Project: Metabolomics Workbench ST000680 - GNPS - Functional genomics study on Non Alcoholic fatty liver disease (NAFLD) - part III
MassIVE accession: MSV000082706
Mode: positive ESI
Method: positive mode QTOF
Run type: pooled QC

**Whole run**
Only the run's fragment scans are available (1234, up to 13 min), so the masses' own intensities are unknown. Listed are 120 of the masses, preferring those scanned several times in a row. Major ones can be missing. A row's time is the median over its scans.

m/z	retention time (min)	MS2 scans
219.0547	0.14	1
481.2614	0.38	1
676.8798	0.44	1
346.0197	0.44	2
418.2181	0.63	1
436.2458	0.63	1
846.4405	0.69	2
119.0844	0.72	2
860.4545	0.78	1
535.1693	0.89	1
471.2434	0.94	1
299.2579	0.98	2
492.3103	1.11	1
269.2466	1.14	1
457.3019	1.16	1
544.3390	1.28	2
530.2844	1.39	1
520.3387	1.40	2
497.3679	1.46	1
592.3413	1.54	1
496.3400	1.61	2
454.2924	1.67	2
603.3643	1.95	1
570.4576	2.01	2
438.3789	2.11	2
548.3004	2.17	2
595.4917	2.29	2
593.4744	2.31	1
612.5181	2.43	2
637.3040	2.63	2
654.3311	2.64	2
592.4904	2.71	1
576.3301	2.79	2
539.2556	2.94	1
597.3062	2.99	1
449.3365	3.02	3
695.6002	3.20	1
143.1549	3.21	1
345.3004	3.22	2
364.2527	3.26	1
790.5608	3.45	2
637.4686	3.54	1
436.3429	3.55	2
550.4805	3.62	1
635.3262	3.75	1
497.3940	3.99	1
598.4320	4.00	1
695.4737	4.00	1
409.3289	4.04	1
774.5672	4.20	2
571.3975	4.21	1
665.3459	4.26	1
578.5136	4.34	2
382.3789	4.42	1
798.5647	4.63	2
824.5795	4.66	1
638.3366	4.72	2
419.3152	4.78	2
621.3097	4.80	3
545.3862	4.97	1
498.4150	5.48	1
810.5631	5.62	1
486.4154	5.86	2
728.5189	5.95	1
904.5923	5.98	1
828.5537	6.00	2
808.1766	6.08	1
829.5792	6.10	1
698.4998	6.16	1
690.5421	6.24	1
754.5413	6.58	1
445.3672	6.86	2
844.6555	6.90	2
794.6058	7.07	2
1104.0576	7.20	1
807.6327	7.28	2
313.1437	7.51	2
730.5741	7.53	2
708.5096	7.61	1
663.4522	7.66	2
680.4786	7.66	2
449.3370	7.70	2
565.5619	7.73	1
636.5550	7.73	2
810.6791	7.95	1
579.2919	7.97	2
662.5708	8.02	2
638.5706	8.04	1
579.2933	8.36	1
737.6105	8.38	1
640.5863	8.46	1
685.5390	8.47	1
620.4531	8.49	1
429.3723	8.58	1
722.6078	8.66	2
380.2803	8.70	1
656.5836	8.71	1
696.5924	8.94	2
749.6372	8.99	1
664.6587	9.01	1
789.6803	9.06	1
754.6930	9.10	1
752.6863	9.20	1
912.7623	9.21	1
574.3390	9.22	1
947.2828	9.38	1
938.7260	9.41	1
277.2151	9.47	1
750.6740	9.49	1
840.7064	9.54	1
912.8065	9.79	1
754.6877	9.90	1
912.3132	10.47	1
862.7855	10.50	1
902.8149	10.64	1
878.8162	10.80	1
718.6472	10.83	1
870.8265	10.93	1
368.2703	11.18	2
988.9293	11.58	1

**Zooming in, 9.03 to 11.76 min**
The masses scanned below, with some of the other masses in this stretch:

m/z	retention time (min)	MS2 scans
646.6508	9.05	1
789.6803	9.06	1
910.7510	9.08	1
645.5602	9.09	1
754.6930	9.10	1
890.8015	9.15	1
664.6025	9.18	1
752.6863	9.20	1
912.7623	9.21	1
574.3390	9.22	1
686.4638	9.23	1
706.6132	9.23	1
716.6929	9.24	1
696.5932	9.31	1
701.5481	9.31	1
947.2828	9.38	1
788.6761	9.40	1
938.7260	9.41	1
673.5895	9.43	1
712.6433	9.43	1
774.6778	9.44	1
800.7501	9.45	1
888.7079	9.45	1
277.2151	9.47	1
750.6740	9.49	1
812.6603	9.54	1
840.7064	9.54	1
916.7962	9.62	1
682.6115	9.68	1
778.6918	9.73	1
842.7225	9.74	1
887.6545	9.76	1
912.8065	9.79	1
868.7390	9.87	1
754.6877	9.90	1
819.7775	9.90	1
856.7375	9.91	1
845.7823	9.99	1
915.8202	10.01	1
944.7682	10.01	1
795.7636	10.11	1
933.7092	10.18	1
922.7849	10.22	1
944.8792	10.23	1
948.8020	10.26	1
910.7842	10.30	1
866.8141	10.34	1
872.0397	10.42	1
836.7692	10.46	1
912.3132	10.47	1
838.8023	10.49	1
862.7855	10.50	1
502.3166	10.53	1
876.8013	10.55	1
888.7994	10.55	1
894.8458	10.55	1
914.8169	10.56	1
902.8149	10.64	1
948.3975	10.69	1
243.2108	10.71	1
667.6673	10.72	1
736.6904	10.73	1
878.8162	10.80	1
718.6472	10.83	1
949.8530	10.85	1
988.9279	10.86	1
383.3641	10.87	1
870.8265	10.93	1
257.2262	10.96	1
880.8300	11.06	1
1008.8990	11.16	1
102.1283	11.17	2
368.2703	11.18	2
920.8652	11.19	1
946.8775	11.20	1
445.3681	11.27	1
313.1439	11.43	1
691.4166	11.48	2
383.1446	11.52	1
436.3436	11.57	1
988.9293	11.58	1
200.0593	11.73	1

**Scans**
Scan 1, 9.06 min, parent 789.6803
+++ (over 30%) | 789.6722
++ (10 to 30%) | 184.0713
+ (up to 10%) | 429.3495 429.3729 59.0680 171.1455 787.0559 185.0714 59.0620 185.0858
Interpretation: Best ion formula, uncertain: C45H94N2O6P+.

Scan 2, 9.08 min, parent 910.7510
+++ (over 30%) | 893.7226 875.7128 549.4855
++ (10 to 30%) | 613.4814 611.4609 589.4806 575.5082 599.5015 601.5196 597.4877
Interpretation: Likely formula C57H96O7 ([M+NH4]+, ion C57H100NO7+). Confidence 0.92. Class: Glycerolipids.
Annotated peaks: m/z 893.7226 C57H97O7+ (NH3 lost); m/z 875.7128 C57H95O6+ (H2O + NH3 lost); m/z 613.4814 C39H65O5+; m/z 601.5196 C39H69O4+; m/z 599.5015 C39H67O4+; m/z 597.4877 C39H65O4+; m/z 589.4806 C37H65O5+; m/z 549.4855 C35H65O4+

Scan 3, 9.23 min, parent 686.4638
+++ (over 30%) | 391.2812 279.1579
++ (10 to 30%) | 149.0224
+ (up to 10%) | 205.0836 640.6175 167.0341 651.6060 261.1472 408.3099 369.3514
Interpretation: Best ion formula, uncertain: C40H64NO8+. Another ion of the same compound would help confirm this.

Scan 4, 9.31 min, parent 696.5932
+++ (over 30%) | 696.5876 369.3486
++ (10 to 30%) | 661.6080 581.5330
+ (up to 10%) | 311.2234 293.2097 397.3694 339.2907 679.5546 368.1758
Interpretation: Composition C45H78NO4+; not identified further. A better scan would help confirm this.

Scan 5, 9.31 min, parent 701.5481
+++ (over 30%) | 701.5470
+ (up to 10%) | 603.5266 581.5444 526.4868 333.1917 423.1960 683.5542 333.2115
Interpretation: Best ion formula, uncertain: C45H74NaO4+. Another ion of the same compound would help confirm this.

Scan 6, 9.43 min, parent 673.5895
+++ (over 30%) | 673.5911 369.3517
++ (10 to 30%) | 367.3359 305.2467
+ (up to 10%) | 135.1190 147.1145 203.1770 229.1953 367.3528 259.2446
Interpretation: Formula candidates: C45H78NaO2+ 0.09. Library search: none.

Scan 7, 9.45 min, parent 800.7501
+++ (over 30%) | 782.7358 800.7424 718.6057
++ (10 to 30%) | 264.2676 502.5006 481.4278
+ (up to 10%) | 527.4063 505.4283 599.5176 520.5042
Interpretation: Likely formula C52H97NO4 ([M+H]+, ion C52H98NO4+). A better scan would help confirm this. Confidence 0.83.
Annotated peaks: m/z 800.7424 C52H98NO4+ (precursor); m/z 782.7358 C52H96NO3+ (H2O lost); m/z 264.2676 C18H34N+
Candidates for C52H97NO4 [M+H]+, with the chance of each: CCCCCC=CCC=CCCCCCCCC(=O)OCC(NC(=O)CCCCCCCCCCCCCCC)C(O)C=CCCCCCCCCCCCCC (in silico), p=6%; none of these, p=94%

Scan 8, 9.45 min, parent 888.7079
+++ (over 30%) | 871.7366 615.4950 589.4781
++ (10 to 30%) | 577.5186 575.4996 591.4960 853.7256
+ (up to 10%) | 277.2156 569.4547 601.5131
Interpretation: Composition C57H94NO6+; not identified further.

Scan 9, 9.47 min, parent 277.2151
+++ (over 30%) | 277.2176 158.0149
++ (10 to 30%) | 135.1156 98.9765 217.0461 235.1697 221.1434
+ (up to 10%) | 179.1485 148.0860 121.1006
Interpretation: By mass alone: 121.1006 C9H13+. No formula scored well. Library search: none.

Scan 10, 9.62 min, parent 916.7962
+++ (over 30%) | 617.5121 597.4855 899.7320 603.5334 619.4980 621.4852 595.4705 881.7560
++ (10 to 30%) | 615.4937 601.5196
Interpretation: Likely formula C57H102O7 ([M+NH4]+, ion C57H106NO7+).

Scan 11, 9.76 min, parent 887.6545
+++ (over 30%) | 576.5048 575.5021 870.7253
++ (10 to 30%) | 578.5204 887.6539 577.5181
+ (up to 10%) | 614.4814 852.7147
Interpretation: Best ion formula, uncertain: C55H92KO6+. Another ion of the same compound would help confirm this. Confidence 0.53.
Annotated peaks: m/z 887.6539 C55H92KO6+ (precursor); m/z 578.5204 C39H71K+•; m/z 577.5181 C37H69O4+; m/z 576.5048 C39H69K+•; m/z 575.5021 C37H67O4+

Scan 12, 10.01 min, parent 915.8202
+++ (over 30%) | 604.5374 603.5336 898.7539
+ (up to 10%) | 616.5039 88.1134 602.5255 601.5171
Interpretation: Best ion formula, uncertain: C58H108NO6+. The selected precursor is its M+1 isotope peak.

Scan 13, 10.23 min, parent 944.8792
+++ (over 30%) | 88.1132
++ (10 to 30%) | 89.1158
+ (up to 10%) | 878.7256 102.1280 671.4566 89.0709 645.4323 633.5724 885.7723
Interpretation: By mass alone: 102.1280 C6H16N+, 89.0709 C3H9N2O+. No formula scored well. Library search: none.

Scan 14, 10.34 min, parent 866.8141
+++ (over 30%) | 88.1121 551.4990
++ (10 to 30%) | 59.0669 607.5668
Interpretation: Best ion formula, uncertain: C54H108NO6+. Confidence 0.90.
Annotated peaks: m/z 607.5668 C39H75O4+

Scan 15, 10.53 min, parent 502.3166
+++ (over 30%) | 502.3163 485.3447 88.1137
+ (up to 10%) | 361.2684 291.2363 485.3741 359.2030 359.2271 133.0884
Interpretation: Best ion formula, uncertain: C29H44NO6+. The call may need more than this one scan.

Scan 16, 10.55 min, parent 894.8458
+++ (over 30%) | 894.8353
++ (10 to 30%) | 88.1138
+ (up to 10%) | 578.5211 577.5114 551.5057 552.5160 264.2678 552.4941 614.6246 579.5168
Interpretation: Best ion formula, uncertain: C56H112NO6+. A better scan would help confirm this.

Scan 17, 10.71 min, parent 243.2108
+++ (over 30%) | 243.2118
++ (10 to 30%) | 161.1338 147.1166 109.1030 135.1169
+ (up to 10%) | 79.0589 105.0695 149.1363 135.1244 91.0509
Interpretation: Composition C18H27+; not identified further. A better scan would help confirm this.

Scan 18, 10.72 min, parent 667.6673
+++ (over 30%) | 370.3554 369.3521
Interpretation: Formula candidates: C42H87N2O3+ 0.22. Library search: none.

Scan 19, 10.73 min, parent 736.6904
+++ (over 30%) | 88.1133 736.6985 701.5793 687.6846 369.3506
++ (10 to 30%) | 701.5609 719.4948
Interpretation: Composition C50H90NO2+; not identified further.

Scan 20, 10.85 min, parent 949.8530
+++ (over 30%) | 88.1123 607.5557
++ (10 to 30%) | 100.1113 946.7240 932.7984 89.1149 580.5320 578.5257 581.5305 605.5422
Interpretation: By mass alone: 100.1113 C6H14N+, 88.1123 C5H14N+. No formula scored well. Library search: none.

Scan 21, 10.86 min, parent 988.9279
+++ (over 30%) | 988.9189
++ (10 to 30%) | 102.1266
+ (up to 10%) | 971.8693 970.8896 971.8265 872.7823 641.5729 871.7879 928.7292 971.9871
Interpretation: Best ion formula, uncertain: C63H122NO6+. A better scan would help confirm this. Confidence 0.71.
Annotated peaks: m/z 988.9189 C63H122NO6+ (precursor); m/z 970.8896 C63H118O6+•; m/z 872.7823 C56H104O6+•; m/z 641.5729 C39H77O6+

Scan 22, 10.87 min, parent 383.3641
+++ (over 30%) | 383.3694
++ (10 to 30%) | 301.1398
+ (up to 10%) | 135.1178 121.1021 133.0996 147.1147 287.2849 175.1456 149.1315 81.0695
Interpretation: By mass alone: 149.1315 C11H17+, 81.0695 C6H9+. No formula scored well. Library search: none.

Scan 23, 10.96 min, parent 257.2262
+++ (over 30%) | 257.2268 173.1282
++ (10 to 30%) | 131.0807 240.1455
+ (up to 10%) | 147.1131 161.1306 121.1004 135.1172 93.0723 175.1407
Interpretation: Best ion formula, uncertain: C19H29+. The call may need more than this one scan.

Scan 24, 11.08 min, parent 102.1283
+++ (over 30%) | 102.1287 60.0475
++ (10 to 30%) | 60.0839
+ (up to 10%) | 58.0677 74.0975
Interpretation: Best ion formula, uncertain: C6H16N+. May be an in-source fragment.

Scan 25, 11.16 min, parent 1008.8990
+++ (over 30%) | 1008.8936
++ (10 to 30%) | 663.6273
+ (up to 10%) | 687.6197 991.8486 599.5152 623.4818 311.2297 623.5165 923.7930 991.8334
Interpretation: Best ion formula, uncertain: C65H118NO6+.
Annotated peaks: m/z 1008.8936 C65H118NO6+ (precursor); m/z 923.7930 C59H105NO6+•; m/z 663.6273 C43H83O4+

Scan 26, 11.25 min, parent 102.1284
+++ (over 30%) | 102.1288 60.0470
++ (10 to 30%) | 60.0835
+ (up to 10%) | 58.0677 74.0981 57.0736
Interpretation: Best ion formula, uncertain: C6H16N+.

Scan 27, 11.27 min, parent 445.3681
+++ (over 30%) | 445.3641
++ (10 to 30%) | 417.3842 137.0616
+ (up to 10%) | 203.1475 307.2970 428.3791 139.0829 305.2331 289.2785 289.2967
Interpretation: No formula scored well. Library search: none.

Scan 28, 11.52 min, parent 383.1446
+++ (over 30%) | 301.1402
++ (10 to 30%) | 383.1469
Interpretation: Formula candidates: C17H23N2O8+ 0.19. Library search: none.

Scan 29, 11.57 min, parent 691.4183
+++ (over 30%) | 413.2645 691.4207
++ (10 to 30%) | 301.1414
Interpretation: Best ion formula, uncertain: C40H60NaO8+. Confidence 0.68.
Annotated peaks: m/z 691.4207 C40H60NaO8+ (precursor); m/z 413.2645 C24H38NaO4+

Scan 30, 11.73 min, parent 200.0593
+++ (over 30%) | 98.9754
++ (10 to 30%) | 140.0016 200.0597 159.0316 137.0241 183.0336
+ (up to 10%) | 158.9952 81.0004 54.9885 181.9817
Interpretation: Probably not a sample metabolite as such: calcium adduct ion, CaC7H14NO3+. Confidence 0.58.

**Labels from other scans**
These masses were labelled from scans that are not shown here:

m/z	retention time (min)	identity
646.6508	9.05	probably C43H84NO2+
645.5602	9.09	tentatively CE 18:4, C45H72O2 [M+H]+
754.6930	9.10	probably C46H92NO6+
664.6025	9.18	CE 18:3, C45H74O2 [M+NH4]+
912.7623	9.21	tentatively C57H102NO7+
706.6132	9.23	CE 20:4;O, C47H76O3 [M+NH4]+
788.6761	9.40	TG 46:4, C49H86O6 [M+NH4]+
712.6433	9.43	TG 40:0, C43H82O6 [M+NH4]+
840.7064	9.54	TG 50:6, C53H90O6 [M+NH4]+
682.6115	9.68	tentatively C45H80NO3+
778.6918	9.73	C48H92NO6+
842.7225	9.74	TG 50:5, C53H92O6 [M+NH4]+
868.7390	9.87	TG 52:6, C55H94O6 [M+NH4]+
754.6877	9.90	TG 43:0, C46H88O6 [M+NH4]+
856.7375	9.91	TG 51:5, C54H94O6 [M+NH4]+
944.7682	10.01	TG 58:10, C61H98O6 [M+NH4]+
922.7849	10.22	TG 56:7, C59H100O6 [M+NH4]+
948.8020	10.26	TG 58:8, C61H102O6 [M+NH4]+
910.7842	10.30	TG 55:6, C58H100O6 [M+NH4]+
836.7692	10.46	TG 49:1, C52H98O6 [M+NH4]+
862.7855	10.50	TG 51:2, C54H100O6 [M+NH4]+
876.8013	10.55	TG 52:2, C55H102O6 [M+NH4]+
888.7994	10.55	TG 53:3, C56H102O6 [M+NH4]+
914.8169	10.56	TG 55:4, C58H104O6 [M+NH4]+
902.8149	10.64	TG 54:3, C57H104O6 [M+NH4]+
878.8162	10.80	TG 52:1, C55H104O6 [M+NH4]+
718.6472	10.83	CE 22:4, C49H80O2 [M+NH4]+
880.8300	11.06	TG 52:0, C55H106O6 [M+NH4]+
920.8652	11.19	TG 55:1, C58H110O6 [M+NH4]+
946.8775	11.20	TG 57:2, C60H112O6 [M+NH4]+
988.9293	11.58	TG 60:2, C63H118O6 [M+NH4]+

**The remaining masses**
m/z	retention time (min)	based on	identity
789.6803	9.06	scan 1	tentatively C45H94N2O6P+
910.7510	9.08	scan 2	probably C57H96O7 [M+NH4]+
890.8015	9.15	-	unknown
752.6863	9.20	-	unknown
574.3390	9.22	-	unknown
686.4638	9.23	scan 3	tentatively C40H64NO8+
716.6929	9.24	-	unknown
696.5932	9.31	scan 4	probably C45H78NO4+
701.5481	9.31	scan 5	tentatively C45H74NaO4+
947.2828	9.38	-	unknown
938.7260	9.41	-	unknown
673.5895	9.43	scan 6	unknown
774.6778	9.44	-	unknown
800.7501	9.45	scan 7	probably C52H97NO4 [M+H]+
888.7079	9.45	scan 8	probably C57H94NO6+
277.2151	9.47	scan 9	unknown
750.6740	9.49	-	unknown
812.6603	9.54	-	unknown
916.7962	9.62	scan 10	probably C57H102O7 [M+NH4]+
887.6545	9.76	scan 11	tentatively C55H92KO6+
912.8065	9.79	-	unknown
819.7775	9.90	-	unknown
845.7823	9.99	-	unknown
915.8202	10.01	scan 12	perhaps an isotope peak of C58H108NO6+
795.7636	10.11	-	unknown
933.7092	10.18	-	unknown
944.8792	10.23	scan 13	unknown
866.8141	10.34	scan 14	tentatively C54H108NO6+
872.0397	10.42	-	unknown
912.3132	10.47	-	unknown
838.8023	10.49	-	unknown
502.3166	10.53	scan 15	tentatively C29H44NO6+
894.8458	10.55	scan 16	tentatively C56H112NO6+
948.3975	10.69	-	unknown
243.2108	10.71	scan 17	probably C18H27+
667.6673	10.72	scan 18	unknown
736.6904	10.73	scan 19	probably C50H90NO2+
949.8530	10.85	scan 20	unknown
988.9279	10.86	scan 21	tentatively C63H122NO6+
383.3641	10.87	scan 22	unknown
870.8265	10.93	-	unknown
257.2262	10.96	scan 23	tentatively C19H29+
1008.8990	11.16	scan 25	tentatively C65H118NO6+
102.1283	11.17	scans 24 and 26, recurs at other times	tentatively C6H16N+ (perhaps background, or a peak's tail)
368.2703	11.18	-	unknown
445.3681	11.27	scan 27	unknown
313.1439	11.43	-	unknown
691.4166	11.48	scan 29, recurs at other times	tentatively C40H60NaO8+ (perhaps background, or a peak's tail)
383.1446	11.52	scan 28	unknown
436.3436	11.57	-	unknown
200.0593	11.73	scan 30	probably a calcium adduct ion